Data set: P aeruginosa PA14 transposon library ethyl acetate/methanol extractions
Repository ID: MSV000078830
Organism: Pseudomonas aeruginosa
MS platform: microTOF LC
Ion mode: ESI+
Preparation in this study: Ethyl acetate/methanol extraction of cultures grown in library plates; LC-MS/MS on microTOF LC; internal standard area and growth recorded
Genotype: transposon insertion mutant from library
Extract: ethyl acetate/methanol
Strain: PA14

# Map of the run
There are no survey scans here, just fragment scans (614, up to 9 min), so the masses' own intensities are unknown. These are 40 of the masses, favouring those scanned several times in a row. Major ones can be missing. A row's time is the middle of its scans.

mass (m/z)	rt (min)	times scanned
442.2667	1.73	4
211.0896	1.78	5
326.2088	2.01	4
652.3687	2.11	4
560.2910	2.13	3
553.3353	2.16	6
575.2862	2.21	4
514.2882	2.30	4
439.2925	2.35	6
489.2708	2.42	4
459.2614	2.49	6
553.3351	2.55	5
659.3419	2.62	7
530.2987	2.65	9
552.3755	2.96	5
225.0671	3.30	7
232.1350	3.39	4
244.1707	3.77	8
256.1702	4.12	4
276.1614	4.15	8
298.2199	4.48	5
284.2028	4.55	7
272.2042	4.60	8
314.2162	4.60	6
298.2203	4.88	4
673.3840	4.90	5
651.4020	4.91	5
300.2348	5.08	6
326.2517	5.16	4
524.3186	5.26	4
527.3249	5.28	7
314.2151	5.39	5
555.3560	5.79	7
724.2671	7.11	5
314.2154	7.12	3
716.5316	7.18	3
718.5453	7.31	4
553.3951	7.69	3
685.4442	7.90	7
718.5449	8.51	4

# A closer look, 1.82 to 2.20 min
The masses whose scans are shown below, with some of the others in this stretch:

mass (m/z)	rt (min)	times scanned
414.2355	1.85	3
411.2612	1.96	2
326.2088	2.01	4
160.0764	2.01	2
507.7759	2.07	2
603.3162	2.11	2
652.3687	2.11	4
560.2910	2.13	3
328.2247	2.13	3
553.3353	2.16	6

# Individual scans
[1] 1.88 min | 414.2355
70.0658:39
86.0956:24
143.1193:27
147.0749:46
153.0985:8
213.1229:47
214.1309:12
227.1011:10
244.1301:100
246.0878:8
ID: C18H32N5O6+; most likely C18H31N5O6 as [M+H]+. No structure assigned. (p = 0.92).
Ranked candidates for C18H31N5O6 [M+H]+:
- CCC(C)C(NC(=O)CN)C(=O)N1CCCC1C(=O)NC(CCC(N)=O)C(=O)O (in silico) 12%
- CC(C)CC(NC(=O)CN)C(=O)N1CCCC1C(=O)NC(CCC(N)=O)C(=O)O (in silico) 8%
- none of these 80%
Annotated peaks:
- 244.1301: C10H18N3O4+
- 214.1309: C8H16N5O2+
- 213.1229: C10H17N2O3+
- 143.1193: C7H15N2O+
- 86.0956: C5H12N+
- 70.0658: C4H8N+

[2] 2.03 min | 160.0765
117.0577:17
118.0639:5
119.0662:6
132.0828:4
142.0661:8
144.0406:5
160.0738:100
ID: C10H10NO+; most likely C10H9NO as [M+H]+. No structure assigned. (p = 0.95).
Ranked candidates:
- Hydroxymethylquinoline, Cc1cc(O)c2ccccc2n1 as [M+H]+ 6%
- Echinopsine, C[n+]1ccc(O)c2ccccc21 as [M+H]+ 5%
- none of these 89%
Annotated peaks:
- 160.0738: C10H10NO+ (precursor)
- 142.0661: C10H8N+ loss of H2O

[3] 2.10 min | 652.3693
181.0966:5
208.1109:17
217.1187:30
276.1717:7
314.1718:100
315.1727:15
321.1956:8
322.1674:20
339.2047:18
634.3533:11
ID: C30H50N7O9+; most likely C30H49N7O9 as [M+H]+. No structure assigned. (p = 0.96).
Ranked candidates for C30H49N7O9 [M+H]+:
- CC(C)CC(NC(=O)C1CCCN1C(=O)C(N)CCC(N)=O)C(=O)N1CCCC1C(=O)N1CCCC1C(=O)NC(C(=O)O)C(C)O (in silico) 8%
- CCC(C)C(NC(=O)C1CCCN1C(=O)C(N)CCC(N)=O)C(=O)N1CCCC1C(=O)N1CCCC1C(=O)NC(C(=O)O)C(C)O (in silico) 4%
- none of these 88%
Annotated peaks:
- 634.3533: C30H48N7O8+ loss of H2O
- 208.1109: C15H14N+
- 181.0966: C9H13N2O2+

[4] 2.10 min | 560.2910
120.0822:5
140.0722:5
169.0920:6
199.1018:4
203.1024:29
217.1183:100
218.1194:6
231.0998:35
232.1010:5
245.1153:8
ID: Composition C24H42N5O10+; not identified further. (p = 1.00).
Annotated peaks:
- 217.1183: C9H17N2O4+
- 203.1024: C8H15N2O4+
- 199.1018: C4H15N4O5+
- 140.0722: C7H10NO2+
- 120.0822: C8H10N+

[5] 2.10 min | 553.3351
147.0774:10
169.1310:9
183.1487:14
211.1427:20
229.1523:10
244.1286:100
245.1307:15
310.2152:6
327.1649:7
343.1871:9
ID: C26H45N6O7+; most likely C26H44N6O7 as [M+H]+. No structure assigned. (p = 0.93).
Ranked candidates for C26H44N6O7 [M+H]+:
- CC(C)CC(N)C(=O)N1CCCC1C(=O)NC(C(=O)N1CCCC1C(=O)NC(CCC(N)=O)C(=O)O)C(C)C 53%
- CCC(C)C(N)C(=O)N1CCCC1C(=O)NC(C(=O)N1CCCC1C(=O)NC(CCC(N)=O)C(=O)O)C(C)C (in silico) 7%
- none of these 40%
Annotated peaks:
- 244.1286: C10H18N3O4+
- 229.1523: C11H21N2O3+
- 183.1487: C10H19N2O+
- 147.0774: C5H11N2O3+

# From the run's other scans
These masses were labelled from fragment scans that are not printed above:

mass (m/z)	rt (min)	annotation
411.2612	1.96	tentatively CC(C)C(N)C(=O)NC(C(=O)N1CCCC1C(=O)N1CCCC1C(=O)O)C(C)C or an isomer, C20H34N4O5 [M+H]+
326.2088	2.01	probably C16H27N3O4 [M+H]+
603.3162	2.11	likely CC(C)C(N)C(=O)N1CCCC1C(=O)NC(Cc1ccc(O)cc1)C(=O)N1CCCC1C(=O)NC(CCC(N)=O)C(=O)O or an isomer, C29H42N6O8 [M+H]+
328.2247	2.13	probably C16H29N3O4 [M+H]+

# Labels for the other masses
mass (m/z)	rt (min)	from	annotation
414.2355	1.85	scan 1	probably C18H31N5O6 [M+H]+
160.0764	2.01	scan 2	probably C10H9NO [M+H]+
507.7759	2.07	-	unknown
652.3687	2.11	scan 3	probably C30H49N7O9 [M+H]+
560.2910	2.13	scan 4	C24H42N5O10+
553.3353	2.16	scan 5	probably C26H44N6O7 [M+H]+